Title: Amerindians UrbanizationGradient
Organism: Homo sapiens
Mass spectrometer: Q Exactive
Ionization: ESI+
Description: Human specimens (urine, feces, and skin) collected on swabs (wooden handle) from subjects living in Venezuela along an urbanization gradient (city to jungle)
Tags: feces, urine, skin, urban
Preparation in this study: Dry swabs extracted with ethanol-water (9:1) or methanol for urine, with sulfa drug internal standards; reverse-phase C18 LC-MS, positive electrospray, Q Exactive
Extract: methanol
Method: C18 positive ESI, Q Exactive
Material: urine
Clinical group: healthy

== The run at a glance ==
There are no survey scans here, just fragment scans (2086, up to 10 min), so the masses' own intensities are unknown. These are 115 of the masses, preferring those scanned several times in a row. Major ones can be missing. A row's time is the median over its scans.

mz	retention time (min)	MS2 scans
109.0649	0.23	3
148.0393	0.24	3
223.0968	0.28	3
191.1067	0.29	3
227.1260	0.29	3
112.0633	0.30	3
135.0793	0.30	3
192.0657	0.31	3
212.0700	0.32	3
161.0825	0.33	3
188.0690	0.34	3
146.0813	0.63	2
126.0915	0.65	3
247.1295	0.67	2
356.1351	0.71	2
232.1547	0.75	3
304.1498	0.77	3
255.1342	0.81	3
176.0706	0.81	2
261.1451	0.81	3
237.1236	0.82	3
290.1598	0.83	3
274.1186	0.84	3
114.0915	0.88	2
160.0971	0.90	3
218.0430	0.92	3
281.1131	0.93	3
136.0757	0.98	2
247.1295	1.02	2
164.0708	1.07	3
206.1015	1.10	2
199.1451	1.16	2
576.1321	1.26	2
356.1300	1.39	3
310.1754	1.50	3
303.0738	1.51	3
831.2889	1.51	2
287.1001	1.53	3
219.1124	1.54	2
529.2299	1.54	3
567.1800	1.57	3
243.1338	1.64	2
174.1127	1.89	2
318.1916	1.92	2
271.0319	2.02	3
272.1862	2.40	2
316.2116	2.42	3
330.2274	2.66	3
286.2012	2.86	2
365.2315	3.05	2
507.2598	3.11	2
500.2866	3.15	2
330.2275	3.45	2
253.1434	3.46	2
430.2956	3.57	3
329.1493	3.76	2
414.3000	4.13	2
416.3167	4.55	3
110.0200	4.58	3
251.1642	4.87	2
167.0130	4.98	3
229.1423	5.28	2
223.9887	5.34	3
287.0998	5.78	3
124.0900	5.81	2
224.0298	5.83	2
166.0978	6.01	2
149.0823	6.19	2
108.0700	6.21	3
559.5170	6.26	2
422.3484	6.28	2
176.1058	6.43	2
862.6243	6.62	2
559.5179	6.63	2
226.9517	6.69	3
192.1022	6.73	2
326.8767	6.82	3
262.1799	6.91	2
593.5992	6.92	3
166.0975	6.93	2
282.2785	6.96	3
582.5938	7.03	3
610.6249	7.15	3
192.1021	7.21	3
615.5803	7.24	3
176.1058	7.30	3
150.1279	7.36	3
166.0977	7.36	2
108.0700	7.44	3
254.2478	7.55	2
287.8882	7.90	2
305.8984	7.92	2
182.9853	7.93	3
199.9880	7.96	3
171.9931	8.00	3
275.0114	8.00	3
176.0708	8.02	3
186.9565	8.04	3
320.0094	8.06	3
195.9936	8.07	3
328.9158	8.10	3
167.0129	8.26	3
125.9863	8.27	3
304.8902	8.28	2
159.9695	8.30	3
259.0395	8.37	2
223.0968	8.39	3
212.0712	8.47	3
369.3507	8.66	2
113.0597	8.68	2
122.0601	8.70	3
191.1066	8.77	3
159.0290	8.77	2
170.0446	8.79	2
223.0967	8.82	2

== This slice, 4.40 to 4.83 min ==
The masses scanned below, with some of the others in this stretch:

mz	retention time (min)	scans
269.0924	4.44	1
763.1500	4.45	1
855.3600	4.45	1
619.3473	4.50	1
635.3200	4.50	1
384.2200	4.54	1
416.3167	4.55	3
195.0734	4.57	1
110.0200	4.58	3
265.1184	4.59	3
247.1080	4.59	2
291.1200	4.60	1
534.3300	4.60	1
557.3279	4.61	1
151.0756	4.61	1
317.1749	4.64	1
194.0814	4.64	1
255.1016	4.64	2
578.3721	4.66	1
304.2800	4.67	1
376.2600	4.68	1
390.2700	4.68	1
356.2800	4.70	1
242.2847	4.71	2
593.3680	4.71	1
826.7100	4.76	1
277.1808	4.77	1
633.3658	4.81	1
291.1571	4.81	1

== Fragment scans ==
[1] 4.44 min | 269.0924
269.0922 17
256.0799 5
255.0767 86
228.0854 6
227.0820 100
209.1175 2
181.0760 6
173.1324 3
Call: Ion C15H13N2O3+, likely [M+H]+ of C15H12N2O3; structure open. Confidence 0.99. Likely class: Harmala alkaloids.
Annotated peaks: 181.0760: C12H9N2+; 227.0820: C13H11N2O2+; 255.0767: C14H11N2O3+; 269.0922: precursor
Structure candidates for C15H12N2O3 [M+H]+, most likely first: COC(=O)c1cc2c([nH]c3ccccc32)c(C(C)=O)n1, p=0.25; COC(=O)c1cc2c([nH]c3ccccc32)c(C=CO)n1 (in silico), p=0.05; COC(=O)c1nc(C=O)c2[nH]c3ccccc3c2c1C, p=0.05; none of these, p=0.65

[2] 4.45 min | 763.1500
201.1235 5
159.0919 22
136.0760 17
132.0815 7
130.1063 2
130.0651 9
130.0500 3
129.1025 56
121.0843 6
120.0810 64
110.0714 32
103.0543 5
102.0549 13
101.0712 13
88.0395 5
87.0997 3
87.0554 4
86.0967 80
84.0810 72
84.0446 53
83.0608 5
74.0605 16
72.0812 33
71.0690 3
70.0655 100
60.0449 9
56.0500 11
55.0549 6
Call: Low-mass fragments fit 159.0919 C10H11N2+, 136.0760 C8H10NO+, 132.0815 C9H10N+, 130.0651 C9H8N+, 120.0810 C8H10N+, 102.0549 C4H8NO2+, 101.0712 C4H9N2O+, 88.0395 C3H6NO2+, 86.0967 C5H12N+, 84.0810 C5H10N+, 84.0446 C4H6NO+, 83.0608 C4H7N2+, 74.0605 C3H8NO+, 72.0812 C4H10N+, 70.0655 C4H8N+, 60.0449 C2H6NO+, 56.0500 C3H6N+, 55.0549 C4H7+.

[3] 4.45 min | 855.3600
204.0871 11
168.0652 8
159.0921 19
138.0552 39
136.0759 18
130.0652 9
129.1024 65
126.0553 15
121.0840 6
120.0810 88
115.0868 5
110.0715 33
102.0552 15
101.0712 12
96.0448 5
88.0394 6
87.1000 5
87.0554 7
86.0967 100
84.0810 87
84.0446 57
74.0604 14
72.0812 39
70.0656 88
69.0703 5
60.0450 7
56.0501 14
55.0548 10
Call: Low-mass fragments fit 159.0921 C10H11N2+, 130.0652 C9H8N+, 126.0553 C6H8NO2+, 120.0810 C8H10N+, 102.0552 C4H8NO2+, 101.0712 C4H9N2O+, 88.0394 C3H6NO2+, 87.0554 C3H7N2O+, 86.0967 C5H12N+, 84.0810 C5H10N+, 84.0446 C4H6NO+, 74.0604 C3H8NO+, 72.0812 C4H10N+, 70.0656 C4H8N+, 69.0703 C5H9+, 60.0450 C2H6NO+, 56.0501 C3H6N+, 55.0548 C4H7+.

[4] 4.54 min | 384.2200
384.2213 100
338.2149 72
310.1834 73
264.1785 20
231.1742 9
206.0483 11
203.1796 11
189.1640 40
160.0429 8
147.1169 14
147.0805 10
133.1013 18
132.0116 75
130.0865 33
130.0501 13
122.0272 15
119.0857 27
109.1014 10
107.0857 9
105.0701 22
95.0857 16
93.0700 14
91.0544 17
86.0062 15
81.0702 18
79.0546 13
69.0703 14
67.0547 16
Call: Ion C20H34NO4S+, likely [M+H]+ of C20H33NO4S; structure open. Confidence 0.96.
Annotated peaks: 67.0547: C5H7+; 69.0703: C5H9+; 79.0546: C6H7+; 81.0702: C6H9+; 86.0062: C3H4NS+; 91.0544: C7H7+; 93.0700: C7H9+; 95.0857: C7H11+; 105.0701: C8H9+; 107.0857: C8H11+; 109.1014: C8H13+; 119.0857: C9H11+; 122.0272: C3H8NO2S+; 130.0501: C5H8NO3+; 130.0865: C6H12NO2+; 132.0116: C4H6NO2S+; 133.1013: C10H13+; 147.0805: C10H11O+; 147.1169: C11H15+; 160.0429: C6H10NO2S+; 189.1640: C14H21+; 203.1796: C15H23+; 206.0483: C7H12NO4S+; 231.1742: C16H23O+; 264.1785: C16H26NS+; 310.1834: C17H28NO2S+; 338.2149: C19H32NO2S+; 384.2213: precursor

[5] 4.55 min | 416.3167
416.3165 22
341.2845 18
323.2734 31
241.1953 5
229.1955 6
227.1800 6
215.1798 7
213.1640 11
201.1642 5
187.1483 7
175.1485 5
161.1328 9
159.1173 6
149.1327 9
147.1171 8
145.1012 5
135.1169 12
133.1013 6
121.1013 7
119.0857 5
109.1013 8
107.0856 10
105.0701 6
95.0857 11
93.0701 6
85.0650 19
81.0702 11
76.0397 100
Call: C26H43NO4, seen as [M+H-H2O]+. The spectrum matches Glycolithocholic acid, CC(CCC(=O)NCC(=O)O)C1CCC2C3CCC4CC(O)CCC4(C)C3CCC12C (MSI level 2).
Annotated peaks: 76.0397: C2H6NO2+; 81.0702: C6H9+; 85.0650: C5H9O+; 93.0701: C7H9+; 95.0857: C7H11+; 105.0701: C8H9+; 107.0856: C8H11+; 109.1013: C8H13+; 119.0857: C9H11+; 121.1013: C9H13+; 133.1013: C10H13+; 135.1169: C10H15+; 145.1012: C11H13+; 147.1171: C11H15+; 149.1327: C11H17+; 159.1173: C12H15+; 161.1328: C12H17+; 187.1483: C14H19+; 213.1640: C16H21+; 215.1798: C16H23+; 227.1800: C17H23+; 241.1953: C18H25+; 323.2734: C24H35+; 341.2845: C24H37O+; 416.3165: precursor

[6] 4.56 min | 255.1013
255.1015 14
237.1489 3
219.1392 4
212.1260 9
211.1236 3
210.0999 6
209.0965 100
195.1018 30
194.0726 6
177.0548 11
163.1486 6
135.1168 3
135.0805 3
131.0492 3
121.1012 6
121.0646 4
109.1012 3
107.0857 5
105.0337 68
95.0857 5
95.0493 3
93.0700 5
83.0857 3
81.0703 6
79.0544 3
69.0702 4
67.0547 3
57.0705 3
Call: Tentative: Ketoprofen (C16H14O3, [M+H]+), CC(C(=O)O)c1cccc(C(=O)c2ccccc2)c1, or a close isomer.
Annotated peaks: 93.0700: C7H9+; 95.0493: C6H7O+; 105.0337: C7H5O+; 121.0646: C8H9O+; 131.0492: C9H7O+; 177.0548: C10H9O3+; 209.0965: C15H13O+; 255.1015: precursor

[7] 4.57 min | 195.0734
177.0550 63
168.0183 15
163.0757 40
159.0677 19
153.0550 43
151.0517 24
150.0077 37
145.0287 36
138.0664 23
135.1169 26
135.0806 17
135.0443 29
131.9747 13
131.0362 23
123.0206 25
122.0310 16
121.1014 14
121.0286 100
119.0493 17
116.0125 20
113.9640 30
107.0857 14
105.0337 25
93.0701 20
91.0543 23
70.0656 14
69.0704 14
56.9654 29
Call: Low-mass fragments fit 121.1014 C9H13+, 70.0656 C4H8N+, 69.0704 C5H9+.

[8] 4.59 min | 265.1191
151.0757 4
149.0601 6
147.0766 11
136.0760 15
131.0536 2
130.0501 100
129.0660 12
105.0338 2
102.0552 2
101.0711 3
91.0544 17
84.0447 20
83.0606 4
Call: Neutral formula C13H16N2O4 ([M+H]+); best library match Phenylacetylglutamine, SMILES NC(=O)CCC(NC(=O)Cc1ccccc1)C(=O)O.
Annotated peaks: 83.0606: C4H7N2+; 84.0447: C4H6NO+; 91.0544: C7H7+ benzyl/tropylium; 101.0711: C4H9N2O+; 102.0552: C4H8NO2+; 129.0660: C5H9N2O2+; 130.0501: C5H8NO3+ from *C(CCC(N)=O)C(=O)O; 136.0760: C8H10NO+ from *NC(=O)Cc1ccccc1; 147.0766: C5H11N2O3+ from *NC(CCC(N)=O)C(=O)O

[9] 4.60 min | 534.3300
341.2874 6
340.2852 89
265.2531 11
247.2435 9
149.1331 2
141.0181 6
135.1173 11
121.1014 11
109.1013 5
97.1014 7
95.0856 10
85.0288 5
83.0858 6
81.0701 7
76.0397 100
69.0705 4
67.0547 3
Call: Ion C26H48NO10+, likely [M+H]+ of C26H47NO10; structure open. Confidence 0.89. Likely class: Carboxylic acids and derivatives.
Annotated peaks: 69.0705: C5H9+; 76.0397: C2H6NO2+; 81.0701: C6H9+; 83.0858: C6H11+; 85.0288: C4H5O2+; 95.0856: C7H11+; 97.1014: C7H13+; 109.1013: C8H13+; 121.1014: C9H13+; 135.1173: C10H15+; 141.0181: C6H5O4+; 247.2435: C18H31+; 265.2531: C18H33O+; 340.2852: C20H38NO3+
Structure candidates for C26H47NO10 [M+H]+, most likely first: CCCCCCC(CCCCCCCCCCC(=O)NCC(=O)O)OC1OC(C(=O)O)C(O)C(O)C1O (in silico), p=0.13; none of these, p=0.87

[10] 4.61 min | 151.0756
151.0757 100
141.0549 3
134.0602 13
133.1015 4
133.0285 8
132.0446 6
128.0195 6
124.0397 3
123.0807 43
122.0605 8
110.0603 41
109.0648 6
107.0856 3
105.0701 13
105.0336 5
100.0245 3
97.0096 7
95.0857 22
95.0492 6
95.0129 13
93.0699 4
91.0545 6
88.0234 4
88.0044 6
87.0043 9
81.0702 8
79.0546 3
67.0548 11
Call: Ion formula C9H11O2+; adduct and structure open. Possibly formed in the source. Confidence 0.99.
Annotated peaks: 67.0548: C5H7+; 79.0546: C6H7+; 81.0702: C6H9+; 91.0545: C7H7+; 93.0699: C7H9+; 95.0129: C5H3O2+; 95.0492: C6H7O+; 95.0857: C7H11+; 105.0336: C7H5O+; 105.0701: C8H9+; 107.0856: C8H11+; 109.0648: C7H9O+; 123.0807: C8H11O+; 151.0757: precursor

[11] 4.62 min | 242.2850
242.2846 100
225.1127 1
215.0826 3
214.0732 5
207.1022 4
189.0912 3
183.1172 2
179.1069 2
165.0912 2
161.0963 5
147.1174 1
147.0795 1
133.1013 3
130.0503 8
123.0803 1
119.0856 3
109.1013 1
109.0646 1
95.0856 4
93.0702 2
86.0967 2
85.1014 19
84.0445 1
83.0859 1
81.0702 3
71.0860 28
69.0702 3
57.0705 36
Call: Ion formula C16H36N+; adduct and structure open. Confidence 1.00. Likely class: Organonitrogen compounds.
Annotated peaks: 57.0705: C4H9+; 69.0702: C5H9+; 71.0860: C5H11+; 85.1014: C6H13+; 86.0967: C5H12N+; 242.2846: precursor

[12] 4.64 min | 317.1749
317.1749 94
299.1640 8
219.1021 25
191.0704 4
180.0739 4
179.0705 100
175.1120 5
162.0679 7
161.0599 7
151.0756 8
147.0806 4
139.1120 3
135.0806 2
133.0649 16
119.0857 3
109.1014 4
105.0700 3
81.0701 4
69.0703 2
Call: Ion formula C19H25O4+; adduct and structure open. Confidence 0.99.
Annotated peaks: 81.0701: C6H9+; 133.0649: C9H9O+; 151.0756: C9H11O2+; 161.0599: C10H9O2+; 175.1120: C12H15O+; 179.0705: C10H11O3+; 219.1021: C13H15O3+; 299.1640: C19H23O3+; 317.1749: precursor

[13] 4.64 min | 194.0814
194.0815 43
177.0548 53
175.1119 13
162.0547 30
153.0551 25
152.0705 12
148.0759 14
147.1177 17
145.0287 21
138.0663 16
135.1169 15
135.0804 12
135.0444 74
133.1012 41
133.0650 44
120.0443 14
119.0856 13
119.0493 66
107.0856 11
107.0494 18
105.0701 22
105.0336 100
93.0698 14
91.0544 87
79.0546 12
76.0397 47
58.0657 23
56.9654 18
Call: Ion C10H12NO3+, likely [M+H]+ of C10H11NO3; structure open. Confidence 0.74.
Annotated peaks: 58.0657: C3H8N+; 76.0397: C2H6NO2+; 79.0546: C6H7+; 91.0544: C7H7+; 93.0698: C7H9+; 105.0336: C7H5O+; 105.0701: C8H9+; 107.0494: C7H7O+; 107.0856: C8H11+; 119.0493: C8H7O+; 119.0856: C9H11+; 120.0443: C7H6NO+; 133.0650: C9H9O+; 135.0444: C8H7O2+; 135.0804: C9H11O+; 145.0287: C9H5O2+; 148.0759: C9H10NO+; 152.0705: C8H10NO2+; 153.0551: C8H9O3+; 162.0547: C9H8NO2+; 177.0548: C10H9O3+; 194.0815: precursor

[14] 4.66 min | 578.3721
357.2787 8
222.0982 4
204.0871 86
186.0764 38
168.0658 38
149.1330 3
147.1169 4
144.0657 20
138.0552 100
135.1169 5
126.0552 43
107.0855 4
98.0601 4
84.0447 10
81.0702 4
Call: Ion formula probably C32H52NO8+. Confidence 0.66.
Annotated peaks: 84.0447: C4H6NO+; 126.0552: C6H8NO2+; 135.1169: C10H15+; 138.0552: C7H8NO2+; 144.0657: C6H10NO3+; 168.0658: C8H10NO3+; 186.0764: C8H12NO4+; 204.0871: C8H14NO5+; 357.2787: C24H37O2+

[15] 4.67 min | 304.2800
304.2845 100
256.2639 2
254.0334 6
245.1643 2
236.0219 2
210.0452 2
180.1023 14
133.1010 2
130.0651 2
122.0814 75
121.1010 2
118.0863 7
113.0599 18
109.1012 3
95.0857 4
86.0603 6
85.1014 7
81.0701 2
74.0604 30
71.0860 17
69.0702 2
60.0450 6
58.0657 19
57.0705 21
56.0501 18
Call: Low-mass fragments fit 95.0857 C7H11+, 86.0603 C4H8NO+, 85.1014 C6H13+, 74.0604 C3H8NO+, 71.0860 C5H11+, 60.0450 C2H6NO+, 58.0657 C3H8N+, 57.0705 C4H9+, 56.0501 C3H6N+.

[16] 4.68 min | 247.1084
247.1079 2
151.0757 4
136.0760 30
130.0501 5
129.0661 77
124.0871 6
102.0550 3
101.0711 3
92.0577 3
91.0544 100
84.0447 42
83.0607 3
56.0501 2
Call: [M+H]+, C13H14N2O3, O=C1CCC(NC(=O)Cc2ccccc2)C(=O)N1, Antineoplaston A10 [level 2].
Annotated peaks: 56.0501: C3H6N+; 83.0607: C4H7N2+; 84.0447: C4H6NO+; 91.0544: C7H7+ benzyl/tropylium; 101.0711: C4H9N2O+; 129.0661: C5H9N2O2+ from *NC1CCC(=O)NC1=O; 136.0760: C8H10NO+ from *NC(=O)Cc1ccccc1; 247.1079: precursor

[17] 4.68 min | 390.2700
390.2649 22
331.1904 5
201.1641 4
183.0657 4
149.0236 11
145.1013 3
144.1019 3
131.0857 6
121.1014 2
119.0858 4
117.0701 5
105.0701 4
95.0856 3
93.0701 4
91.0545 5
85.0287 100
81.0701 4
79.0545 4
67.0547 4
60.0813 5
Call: Low-mass fragments fit 131.0857 C10H11+, 91.0545 C7H7+, 85.0287 C4H5O2+.

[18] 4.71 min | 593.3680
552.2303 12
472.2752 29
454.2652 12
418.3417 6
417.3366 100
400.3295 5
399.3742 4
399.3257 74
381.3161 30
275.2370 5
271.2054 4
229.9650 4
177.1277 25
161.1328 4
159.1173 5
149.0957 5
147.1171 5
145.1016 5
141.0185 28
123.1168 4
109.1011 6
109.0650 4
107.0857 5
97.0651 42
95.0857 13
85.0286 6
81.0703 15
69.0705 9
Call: Ion C33H53O9+, likely [M+H]+ of C33H52O9; structure open. Confidence 0.95.
Annotated peaks: 69.0705: C5H9+; 81.0703: C6H9+; 85.0286: C4H5O2+; 95.0857: C7H11+; 97.0651: C6H9O+; 107.0857: C8H11+; 109.0650: C7H9O+; 109.1011: C8H13+; 123.1168: C9H15+; 141.0185: C6H5O4+; 145.1016: C11H13+; 147.1171: C11H15+; 149.0957: C10H13O+; 159.1173: C12H15+; 161.1328: C12H17+; 177.1277: C12H17O+; 271.2054: C19H27O+; 275.2370: C19H31O+; 381.3161: C27H41O+; 399.3257: C27H43O2+; 417.3366: C27H45O3+

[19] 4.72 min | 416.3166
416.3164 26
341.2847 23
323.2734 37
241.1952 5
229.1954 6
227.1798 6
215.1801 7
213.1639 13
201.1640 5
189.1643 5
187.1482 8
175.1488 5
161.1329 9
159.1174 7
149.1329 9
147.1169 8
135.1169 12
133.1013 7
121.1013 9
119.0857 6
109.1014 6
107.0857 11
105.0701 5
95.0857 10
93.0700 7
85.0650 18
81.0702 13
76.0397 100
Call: Level 2: Glycolithocholic acid | C26H43NO4 | [M+H-H2O]+ | CC(CCC(=O)NCC(=O)O)C1CCC2C3CCC4CC(O)CCC4(C)C3CCC12C.
Annotated peaks: 76.0397: C2H6NO2+; 81.0702: C6H9+; 85.0650: C5H9O+; 93.0700: C7H9+; 95.0857: C7H11+; 105.0701: C8H9+; 107.0857: C8H11+; 109.1014: C8H13+; 119.0857: C9H11+; 121.1013: C9H13+; 133.1013: C10H13+; 135.1169: C10H15+; 147.1169: C11H15+; 149.1329: C11H17+; 159.1174: C12H15+; 161.1329: C12H17+; 187.1482: C14H19+; 213.1639: C16H21+; 215.1801: C16H23+; 227.1798: C17H23+; 241.1952: C18H25+; 323.2734: C24H35+; 341.2847: C24H37O+; 416.3164: precursor

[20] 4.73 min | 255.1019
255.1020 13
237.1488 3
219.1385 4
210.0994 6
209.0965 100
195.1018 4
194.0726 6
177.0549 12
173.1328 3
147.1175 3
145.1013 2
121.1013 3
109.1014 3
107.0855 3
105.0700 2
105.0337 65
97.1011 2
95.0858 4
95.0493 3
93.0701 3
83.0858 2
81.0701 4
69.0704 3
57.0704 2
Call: Formula C16H14O3, ion [M+H]+. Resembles Ketoprofen (CC(C(=O)O)c1cccc(C(=O)c2ccccc2)c1) but not peak for peak; possibly an isomer.
Annotated peaks: 105.0337: C7H5O+; 177.0549: C10H9O3+; 209.0965: C15H13O+; 255.1020: precursor

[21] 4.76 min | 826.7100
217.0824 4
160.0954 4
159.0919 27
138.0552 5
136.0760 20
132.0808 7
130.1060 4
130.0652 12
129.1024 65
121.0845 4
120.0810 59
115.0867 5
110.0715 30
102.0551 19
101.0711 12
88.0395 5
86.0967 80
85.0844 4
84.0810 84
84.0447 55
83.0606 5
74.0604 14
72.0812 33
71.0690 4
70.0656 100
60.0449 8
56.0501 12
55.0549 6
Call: Low-mass fragments fit 159.0919 C10H11N2+, 136.0760 C8H10NO+, 132.0808 C9H10N+, 130.0652 C9H8N+, 120.0810 C8H10N+, 102.0551 C4H8NO2+, 101.0711 C4H9N2O+, 86.0967 C5H12N+, 84.0810 C5H10N+, 84.0447 C4H6NO+, 74.0604 C3H8NO+, 72.0812 C4H10N+, 70.0656 C4H8N+, 60.0449 C2H6NO+, 56.0501 C3H6N+, 55.0549 C4H7+.

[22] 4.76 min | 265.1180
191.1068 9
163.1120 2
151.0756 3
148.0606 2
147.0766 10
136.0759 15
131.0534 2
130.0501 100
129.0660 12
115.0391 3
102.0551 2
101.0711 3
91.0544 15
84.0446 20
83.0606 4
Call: Putatively Phenylacetylglutamine (C13H16N2O4, [M+H]+): NC(=O)CCC(NC(=O)Cc1ccccc1)C(=O)O.
Annotated peaks: 83.0606: C4H7N2+; 84.0446: C4H6NO+; 91.0544: C7H7+ benzyl/tropylium; 101.0711: C4H9N2O+; 102.0551: C4H8NO2+; 129.0660: C5H9N2O2+; 130.0501: C5H8NO3+ from *C(CCC(N)=O)C(=O)O; 136.0759: C8H10NO+ from *NC(=O)Cc1ccccc1; 147.0766: C5H11N2O3+ from *NC(CCC(N)=O)C(=O)O

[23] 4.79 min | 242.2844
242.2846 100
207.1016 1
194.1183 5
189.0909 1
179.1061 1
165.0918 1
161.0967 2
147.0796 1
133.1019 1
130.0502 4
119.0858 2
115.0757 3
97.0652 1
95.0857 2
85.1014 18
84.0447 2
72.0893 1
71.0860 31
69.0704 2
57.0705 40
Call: Ion formula C16H36N+; adduct and structure open. Confidence 1.00. Likely class: Organonitrogen compounds.
Annotated peaks: 57.0705: C4H9+; 69.0704: C5H9+; 71.0860: C5H11+; 85.1014: C6H13+; 242.2846: precursor

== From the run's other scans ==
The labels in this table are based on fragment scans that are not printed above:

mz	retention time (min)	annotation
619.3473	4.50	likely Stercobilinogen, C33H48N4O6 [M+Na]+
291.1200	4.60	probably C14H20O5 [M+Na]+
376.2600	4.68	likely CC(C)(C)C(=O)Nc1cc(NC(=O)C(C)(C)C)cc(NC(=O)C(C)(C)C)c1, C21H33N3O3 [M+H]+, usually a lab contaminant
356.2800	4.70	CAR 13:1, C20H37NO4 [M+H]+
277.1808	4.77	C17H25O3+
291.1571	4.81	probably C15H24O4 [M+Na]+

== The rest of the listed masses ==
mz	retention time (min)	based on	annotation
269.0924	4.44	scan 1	probably C15H12N2O3 [M+H]+
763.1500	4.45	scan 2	unknown
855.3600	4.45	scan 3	unknown
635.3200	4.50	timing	probably [M+K]+ of the molecule that gives 619.3473 (likely Stercobilinogen)
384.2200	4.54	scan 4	probably C20H33NO4S [M+H]+
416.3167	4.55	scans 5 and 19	putatively Glycolithocholic acid, C26H43NO4 [M+H-H2O]+
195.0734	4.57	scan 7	unknown
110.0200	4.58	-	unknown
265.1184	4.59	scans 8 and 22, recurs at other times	putatively Phenylacetylglutamine, C13H16N2O4 [M+H]+ (perhaps background, or a peak's tail)
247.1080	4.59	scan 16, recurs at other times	putatively Antineoplaston A10, C13H14N2O3 [M+H]+ (perhaps background, or a peak's tail)
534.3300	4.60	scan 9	probably C26H47NO10 [M+H]+
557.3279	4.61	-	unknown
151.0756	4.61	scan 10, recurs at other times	C9H11O2+ (perhaps background, or a peak's tail)
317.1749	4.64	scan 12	C19H25O4+
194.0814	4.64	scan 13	probably C10H11NO3 [M+H]+
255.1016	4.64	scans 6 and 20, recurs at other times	tentatively Ketoprofen or an isomer, C16H14O3 [M+H]+ (perhaps background, or a peak's tail)
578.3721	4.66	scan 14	tentatively C32H52NO8+
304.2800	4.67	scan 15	unknown
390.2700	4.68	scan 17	unknown
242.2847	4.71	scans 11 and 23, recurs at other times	C16H36N+ (perhaps background, or a peak's tail)
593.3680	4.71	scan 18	probably C33H52O9 [M+H]+
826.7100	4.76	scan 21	unknown
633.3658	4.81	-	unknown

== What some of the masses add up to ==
- At 4.50 min, 2 masses probably come from one molecule, likely Stercobilinogen (C33H48N4O6): 619.3473 [M+Na]+ and 635.3200 [M+K]+.